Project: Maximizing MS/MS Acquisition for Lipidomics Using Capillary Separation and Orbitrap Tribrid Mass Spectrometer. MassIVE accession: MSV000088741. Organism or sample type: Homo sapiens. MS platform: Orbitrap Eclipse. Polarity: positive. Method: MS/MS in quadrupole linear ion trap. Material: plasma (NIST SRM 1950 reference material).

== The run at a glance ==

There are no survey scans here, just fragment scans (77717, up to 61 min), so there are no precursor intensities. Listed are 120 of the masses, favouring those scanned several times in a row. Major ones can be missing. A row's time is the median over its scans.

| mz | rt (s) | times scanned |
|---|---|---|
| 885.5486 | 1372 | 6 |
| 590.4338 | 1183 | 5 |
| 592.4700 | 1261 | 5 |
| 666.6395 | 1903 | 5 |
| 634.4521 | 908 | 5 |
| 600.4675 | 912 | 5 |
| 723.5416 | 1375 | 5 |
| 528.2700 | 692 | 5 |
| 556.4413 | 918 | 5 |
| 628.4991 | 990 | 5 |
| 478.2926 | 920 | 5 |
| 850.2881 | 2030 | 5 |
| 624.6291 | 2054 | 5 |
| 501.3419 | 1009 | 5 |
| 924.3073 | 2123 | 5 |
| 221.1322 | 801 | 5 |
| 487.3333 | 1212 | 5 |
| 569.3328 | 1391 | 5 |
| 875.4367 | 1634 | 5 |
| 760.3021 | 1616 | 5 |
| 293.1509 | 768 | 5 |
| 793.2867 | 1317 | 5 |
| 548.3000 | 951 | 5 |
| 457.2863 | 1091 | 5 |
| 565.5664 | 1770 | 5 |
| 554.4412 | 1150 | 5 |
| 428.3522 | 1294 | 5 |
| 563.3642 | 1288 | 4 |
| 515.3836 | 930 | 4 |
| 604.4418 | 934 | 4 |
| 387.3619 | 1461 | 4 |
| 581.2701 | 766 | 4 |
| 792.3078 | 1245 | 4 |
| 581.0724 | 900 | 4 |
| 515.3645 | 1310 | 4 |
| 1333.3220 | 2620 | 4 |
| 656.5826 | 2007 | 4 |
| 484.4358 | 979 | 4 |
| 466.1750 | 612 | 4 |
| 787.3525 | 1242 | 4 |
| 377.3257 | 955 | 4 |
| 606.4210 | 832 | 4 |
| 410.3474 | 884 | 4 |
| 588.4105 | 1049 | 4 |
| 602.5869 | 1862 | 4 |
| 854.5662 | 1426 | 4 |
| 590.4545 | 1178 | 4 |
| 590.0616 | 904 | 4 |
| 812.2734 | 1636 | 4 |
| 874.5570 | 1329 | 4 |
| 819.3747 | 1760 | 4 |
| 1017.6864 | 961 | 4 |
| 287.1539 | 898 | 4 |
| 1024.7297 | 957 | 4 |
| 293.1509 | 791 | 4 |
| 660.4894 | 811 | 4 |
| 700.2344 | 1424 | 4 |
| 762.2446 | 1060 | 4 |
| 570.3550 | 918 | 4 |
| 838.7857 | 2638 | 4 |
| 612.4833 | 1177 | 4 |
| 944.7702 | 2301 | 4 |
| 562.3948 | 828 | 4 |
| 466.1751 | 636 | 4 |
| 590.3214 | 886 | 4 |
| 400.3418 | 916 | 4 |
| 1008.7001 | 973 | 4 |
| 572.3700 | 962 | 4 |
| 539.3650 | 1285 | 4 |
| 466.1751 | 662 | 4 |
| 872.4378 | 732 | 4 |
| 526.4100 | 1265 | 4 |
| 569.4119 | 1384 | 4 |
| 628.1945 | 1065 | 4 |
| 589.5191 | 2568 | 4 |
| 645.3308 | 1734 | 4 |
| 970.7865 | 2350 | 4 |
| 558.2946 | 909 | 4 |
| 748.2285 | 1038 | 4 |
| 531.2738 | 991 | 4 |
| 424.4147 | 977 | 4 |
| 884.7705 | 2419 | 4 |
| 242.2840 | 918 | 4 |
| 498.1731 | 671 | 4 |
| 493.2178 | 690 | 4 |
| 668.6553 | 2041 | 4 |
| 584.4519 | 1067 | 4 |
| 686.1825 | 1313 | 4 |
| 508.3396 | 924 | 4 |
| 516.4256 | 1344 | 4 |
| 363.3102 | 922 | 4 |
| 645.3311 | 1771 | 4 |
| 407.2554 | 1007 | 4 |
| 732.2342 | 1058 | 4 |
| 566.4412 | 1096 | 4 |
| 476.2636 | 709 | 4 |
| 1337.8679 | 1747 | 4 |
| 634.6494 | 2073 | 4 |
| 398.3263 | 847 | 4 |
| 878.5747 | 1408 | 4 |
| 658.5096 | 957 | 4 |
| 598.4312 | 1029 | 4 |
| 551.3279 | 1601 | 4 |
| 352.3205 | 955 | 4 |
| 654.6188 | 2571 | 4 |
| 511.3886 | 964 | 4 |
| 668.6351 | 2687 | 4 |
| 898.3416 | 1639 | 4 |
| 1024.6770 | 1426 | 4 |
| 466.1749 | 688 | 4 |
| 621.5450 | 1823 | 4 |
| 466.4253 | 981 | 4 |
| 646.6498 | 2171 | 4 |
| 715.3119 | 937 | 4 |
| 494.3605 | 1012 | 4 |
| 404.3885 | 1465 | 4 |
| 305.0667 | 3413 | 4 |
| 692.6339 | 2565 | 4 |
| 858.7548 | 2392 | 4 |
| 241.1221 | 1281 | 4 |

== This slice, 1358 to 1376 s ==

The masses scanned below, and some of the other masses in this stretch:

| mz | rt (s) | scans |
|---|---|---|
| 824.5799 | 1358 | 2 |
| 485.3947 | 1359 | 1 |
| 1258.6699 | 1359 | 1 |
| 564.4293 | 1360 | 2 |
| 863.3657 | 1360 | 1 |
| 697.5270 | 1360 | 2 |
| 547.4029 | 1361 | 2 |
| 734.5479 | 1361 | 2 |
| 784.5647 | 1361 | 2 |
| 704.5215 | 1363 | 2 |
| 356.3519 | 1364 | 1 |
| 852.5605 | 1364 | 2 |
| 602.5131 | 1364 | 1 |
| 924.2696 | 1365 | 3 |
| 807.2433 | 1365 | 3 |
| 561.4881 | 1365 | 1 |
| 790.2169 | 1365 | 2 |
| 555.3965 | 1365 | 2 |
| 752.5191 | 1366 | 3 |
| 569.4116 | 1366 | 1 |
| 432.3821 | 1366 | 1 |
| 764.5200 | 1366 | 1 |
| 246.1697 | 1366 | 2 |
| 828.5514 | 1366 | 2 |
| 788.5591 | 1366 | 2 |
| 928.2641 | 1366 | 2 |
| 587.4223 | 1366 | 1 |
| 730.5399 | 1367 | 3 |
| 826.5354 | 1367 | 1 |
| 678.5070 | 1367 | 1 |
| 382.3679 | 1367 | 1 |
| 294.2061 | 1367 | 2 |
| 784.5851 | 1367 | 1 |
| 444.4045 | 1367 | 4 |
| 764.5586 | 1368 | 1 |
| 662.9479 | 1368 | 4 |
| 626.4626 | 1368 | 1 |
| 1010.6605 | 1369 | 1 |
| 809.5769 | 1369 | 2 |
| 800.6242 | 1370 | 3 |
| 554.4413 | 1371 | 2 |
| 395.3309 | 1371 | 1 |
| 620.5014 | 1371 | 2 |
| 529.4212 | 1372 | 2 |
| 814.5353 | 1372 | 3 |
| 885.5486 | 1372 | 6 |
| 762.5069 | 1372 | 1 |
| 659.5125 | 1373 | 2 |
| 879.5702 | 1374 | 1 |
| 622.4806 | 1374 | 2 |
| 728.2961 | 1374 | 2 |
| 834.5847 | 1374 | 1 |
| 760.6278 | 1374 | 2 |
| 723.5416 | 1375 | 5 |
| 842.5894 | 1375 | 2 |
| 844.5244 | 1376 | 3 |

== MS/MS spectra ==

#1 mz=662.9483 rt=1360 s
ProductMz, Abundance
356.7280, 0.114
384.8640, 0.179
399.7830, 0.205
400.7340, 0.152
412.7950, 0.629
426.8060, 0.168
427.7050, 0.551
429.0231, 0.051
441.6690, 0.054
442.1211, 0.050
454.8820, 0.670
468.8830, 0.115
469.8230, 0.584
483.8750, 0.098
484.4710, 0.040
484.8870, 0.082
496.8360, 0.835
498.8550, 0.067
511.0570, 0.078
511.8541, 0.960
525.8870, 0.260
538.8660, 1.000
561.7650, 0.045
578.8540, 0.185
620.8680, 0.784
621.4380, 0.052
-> Likely inorganic or metal-containing ion. (p = 0.65)

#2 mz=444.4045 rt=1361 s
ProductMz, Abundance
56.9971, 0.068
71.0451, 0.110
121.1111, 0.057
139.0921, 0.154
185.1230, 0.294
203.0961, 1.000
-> Ion formula probably C26H54NO4+. A better scan would help confirm this.

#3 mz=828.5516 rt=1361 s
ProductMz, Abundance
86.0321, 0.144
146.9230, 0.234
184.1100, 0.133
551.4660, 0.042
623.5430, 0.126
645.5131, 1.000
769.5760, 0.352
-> Ion C46H80NNaO8P+, likely [M+Na]+ of C46H80NO8P; structure open. (p = 0.92). Likely class: Glycerophospholipids. A better scan would help confirm this.
Peaks:
  551.4660: C34H63O5+

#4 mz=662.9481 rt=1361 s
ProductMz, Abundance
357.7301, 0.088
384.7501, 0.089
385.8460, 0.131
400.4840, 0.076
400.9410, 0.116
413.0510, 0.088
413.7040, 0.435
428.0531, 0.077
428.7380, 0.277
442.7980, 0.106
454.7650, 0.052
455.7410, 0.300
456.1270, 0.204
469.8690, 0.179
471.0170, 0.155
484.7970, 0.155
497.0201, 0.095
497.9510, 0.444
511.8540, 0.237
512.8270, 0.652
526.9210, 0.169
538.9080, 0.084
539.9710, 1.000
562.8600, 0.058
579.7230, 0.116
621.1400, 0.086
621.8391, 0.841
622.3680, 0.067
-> Likely inorganic or metal-containing ion. (p = 0.65)

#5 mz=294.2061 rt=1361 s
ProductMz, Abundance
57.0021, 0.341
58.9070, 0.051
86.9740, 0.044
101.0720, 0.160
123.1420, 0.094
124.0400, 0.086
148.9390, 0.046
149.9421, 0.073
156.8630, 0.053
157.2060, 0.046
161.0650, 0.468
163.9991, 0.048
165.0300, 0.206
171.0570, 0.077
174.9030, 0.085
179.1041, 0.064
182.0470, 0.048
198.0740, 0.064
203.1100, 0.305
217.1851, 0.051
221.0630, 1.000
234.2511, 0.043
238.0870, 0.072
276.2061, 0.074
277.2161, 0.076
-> Ion formula probably C17H28NO3+. Some main peaks are unassigned, so the spectrum may be mixed.

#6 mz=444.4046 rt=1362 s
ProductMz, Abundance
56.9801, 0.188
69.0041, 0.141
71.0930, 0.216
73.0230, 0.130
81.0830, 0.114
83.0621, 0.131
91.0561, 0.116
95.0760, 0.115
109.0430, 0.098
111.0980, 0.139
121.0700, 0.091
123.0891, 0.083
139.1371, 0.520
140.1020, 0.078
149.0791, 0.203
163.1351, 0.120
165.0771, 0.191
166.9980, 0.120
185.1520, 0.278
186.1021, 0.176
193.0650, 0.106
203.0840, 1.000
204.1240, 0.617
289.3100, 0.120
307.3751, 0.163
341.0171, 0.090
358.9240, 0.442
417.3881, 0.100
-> Ion formula probably C26H54NO4+. Some main peaks are unassigned, so the spectrum may be mixed.

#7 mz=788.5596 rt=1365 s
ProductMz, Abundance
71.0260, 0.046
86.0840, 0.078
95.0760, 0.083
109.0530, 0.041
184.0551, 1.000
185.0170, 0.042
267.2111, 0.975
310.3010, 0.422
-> Ion formula probably C46H79NO7P+. A better scan would help confirm this. Some main peaks are unassigned, so the spectrum may be mixed.

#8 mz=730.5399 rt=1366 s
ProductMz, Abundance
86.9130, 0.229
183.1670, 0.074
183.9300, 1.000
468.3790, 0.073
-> Ion formula probably C40H77NO8P+. A better scan would help confirm this. Some main peaks are unassigned, so the spectrum may be mixed.

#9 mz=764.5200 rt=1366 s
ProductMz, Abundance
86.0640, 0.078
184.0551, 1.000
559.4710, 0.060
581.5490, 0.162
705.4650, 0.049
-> Ion formula probably C41H76NNaO8P+. Another ion of the same compound would help confirm this.

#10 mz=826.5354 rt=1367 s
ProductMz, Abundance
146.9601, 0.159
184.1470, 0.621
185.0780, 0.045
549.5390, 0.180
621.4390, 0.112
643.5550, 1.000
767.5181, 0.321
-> Ion C46H78NNaO8P+, likely [M+Na]+ of C46H78NO8P; structure open. A better scan would help confirm this. (p = 0.80).
Peaks:
  767.5181: C44H75NNaO6P+•
  549.5390: C40H69+
  185.0780: C7H14NaO4+

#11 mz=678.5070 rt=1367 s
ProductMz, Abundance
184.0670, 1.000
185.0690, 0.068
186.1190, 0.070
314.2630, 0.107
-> Ion formula probably C36H73NO8P+. A better scan would help confirm this. Some main peaks are unassigned, so the spectrum may be mixed.

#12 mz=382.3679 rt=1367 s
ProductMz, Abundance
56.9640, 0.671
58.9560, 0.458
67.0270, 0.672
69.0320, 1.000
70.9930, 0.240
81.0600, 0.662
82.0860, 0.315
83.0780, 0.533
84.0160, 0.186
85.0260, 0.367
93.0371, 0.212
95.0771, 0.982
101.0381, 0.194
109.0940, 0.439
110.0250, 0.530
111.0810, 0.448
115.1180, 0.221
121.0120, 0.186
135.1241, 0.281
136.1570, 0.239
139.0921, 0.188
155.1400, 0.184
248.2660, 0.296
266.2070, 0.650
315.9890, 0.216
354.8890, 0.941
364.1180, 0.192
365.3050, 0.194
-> Formula: undetermined. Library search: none.

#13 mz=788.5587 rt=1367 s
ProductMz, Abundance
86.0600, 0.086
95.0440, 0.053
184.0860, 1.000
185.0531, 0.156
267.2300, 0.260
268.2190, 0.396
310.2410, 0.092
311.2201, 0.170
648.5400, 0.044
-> A weak lead: PC O-38:7;O, C46H80NO8P, [M+H-H2O]+. A better scan would help confirm this. (p = 0.67).
Peaks:
  311.2201: C18H31O4+
  86.0600: C4H8NO+

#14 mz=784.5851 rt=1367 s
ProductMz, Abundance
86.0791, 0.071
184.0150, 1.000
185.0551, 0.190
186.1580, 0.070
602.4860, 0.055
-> Likely the lipid PC 36:3 (C44H82NO8P, [M+H]+). (p = 0.74).
Peaks:
  184.0150: C7H7NO3P+

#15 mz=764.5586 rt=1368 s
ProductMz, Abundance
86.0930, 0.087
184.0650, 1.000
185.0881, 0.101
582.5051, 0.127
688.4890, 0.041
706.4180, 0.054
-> Likely the lipid PC 36:4 (C44H80NO8P, [M+H-H2O]+). (p = 0.74)

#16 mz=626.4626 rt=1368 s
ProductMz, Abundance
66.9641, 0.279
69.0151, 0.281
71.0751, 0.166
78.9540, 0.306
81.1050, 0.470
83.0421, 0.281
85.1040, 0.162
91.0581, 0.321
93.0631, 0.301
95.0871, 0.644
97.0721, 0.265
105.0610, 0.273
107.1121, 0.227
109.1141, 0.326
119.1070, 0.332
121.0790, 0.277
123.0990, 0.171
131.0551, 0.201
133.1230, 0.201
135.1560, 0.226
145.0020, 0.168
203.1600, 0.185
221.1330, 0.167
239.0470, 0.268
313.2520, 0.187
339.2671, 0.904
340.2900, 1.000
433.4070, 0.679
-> Ion formula probably C35H64NO8+.

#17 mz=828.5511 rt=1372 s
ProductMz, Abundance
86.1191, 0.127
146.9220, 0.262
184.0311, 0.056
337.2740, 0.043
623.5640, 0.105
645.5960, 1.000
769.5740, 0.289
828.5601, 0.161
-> The ion is C46H80NNaO8P+. A better scan would help confirm this.

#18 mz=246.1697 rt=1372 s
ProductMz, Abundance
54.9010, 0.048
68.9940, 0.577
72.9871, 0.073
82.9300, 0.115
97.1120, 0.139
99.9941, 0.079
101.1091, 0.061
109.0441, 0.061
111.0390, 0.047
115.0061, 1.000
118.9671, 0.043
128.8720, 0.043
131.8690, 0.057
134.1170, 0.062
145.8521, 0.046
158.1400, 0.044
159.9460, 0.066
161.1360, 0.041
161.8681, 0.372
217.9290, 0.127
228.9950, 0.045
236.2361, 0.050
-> Ion formula probably C12H24NO4+. A better scan would help confirm this. Some main peaks are unassigned, so the spectrum may be mixed.

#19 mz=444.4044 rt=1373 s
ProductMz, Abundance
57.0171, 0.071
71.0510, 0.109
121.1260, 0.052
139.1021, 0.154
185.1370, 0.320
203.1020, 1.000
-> Ion formula probably C26H54NO4+. A better scan would help confirm this. Some main peaks are unassigned, so the spectrum may be mixed.

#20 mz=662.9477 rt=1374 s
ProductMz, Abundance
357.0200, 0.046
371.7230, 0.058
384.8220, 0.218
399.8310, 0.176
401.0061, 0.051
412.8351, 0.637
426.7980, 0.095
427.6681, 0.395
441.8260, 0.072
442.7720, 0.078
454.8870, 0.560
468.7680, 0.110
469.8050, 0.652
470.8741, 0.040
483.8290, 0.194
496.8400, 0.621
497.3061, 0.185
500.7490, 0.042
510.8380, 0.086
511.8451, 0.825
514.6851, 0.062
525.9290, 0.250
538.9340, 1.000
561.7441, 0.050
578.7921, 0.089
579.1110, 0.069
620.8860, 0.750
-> Likely inorganic or metal-containing ion. (p = 0.65)

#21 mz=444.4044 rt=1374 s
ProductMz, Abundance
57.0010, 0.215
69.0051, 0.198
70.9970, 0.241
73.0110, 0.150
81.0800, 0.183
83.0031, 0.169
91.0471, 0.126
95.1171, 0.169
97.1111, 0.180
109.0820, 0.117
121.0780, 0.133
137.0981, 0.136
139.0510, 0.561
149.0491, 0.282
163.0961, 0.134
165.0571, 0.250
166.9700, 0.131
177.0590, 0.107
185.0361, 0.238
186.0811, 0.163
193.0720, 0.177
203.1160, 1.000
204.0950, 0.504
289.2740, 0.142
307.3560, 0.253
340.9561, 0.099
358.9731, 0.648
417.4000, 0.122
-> The ion is C26H54NO4+. A better scan would help confirm this. Some main peaks are unassigned, so the spectrum may be mixed.

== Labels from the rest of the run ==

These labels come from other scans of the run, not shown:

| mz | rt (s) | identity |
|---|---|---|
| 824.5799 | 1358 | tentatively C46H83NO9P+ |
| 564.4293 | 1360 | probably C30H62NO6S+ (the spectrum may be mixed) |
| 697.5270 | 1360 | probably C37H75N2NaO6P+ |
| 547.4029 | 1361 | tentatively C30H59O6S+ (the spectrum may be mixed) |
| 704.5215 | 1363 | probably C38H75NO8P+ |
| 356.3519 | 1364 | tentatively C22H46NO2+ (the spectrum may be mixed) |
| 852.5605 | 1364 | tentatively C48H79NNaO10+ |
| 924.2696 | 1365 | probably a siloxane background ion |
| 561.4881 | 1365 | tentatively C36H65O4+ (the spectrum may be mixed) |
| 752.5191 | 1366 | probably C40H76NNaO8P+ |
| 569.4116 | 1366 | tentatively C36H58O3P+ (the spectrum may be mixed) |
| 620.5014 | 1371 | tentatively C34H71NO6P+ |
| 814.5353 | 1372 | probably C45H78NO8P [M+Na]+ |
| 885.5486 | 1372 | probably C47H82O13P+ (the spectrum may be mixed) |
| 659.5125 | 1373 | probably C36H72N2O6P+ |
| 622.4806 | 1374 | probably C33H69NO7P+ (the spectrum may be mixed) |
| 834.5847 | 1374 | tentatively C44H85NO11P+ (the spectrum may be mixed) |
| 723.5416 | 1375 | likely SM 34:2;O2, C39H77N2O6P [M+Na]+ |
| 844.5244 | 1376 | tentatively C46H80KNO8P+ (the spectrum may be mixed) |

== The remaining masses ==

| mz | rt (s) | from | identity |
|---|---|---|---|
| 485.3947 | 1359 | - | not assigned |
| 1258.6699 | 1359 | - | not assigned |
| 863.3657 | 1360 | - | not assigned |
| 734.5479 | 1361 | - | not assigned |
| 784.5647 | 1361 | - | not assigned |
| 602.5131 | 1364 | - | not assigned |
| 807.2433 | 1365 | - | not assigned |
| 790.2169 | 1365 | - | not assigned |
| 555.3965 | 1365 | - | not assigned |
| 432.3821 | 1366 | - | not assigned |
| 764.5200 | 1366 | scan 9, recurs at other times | tentatively C41H76NNaO8P+ (perhaps background, or a peak's tail) |
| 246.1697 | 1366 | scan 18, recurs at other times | tentatively C12H24NO4+ (the spectrum may be mixed) (perhaps background, or a peak's tail) |
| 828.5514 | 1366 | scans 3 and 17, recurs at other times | probably C46H80NO8P [M+Na]+ (perhaps background, or a peak's tail) |
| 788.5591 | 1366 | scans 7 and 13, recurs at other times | tentatively PC O-38:7;O, C46H80NO8P [M+H-H2O]+ (perhaps background, or a peak's tail) |
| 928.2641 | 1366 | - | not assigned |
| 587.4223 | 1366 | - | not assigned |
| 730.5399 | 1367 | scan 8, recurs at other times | tentatively C40H77NO8P+ (the spectrum may be mixed) (perhaps background, or a peak's tail) |
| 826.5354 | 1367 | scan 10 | probably C46H78NO8P [M+Na]+ |
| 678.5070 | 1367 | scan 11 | tentatively C36H73NO8P+ (the spectrum may be mixed) |
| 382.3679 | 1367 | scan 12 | not assigned |
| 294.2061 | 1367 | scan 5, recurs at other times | tentatively C17H28NO3+ (the spectrum may be mixed) (perhaps background, or a peak's tail) |
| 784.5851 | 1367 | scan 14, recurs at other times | likely PC 36:3, C44H82NO8P [M+H]+ (perhaps background, or a peak's tail) |
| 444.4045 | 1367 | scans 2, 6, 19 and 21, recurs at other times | tentatively C26H54NO4+ (perhaps background, or a peak's tail) |
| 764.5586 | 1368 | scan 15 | likely PC 36:4, C44H80NO8P [M+H-H2O]+ |
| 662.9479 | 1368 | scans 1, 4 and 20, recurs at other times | probably an inorganic or metal-containing ion (perhaps background, or a peak's tail) |
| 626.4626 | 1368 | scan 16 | tentatively C35H64NO8+ |
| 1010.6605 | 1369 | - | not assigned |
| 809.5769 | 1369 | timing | probably [M+NH4]+ of the molecule that gives 814.5353 (C45H78NO8P) |
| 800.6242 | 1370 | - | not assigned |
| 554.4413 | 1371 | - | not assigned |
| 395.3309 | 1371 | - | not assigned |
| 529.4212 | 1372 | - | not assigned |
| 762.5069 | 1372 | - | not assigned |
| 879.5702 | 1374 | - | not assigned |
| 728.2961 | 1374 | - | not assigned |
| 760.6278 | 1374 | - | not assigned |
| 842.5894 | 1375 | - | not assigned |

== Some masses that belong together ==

- At 1372 s, 2 masses probably come from one molecule, C45H78NO8P: 814.5353 [M+Na]+ and 809.5769 [M+NH4]+.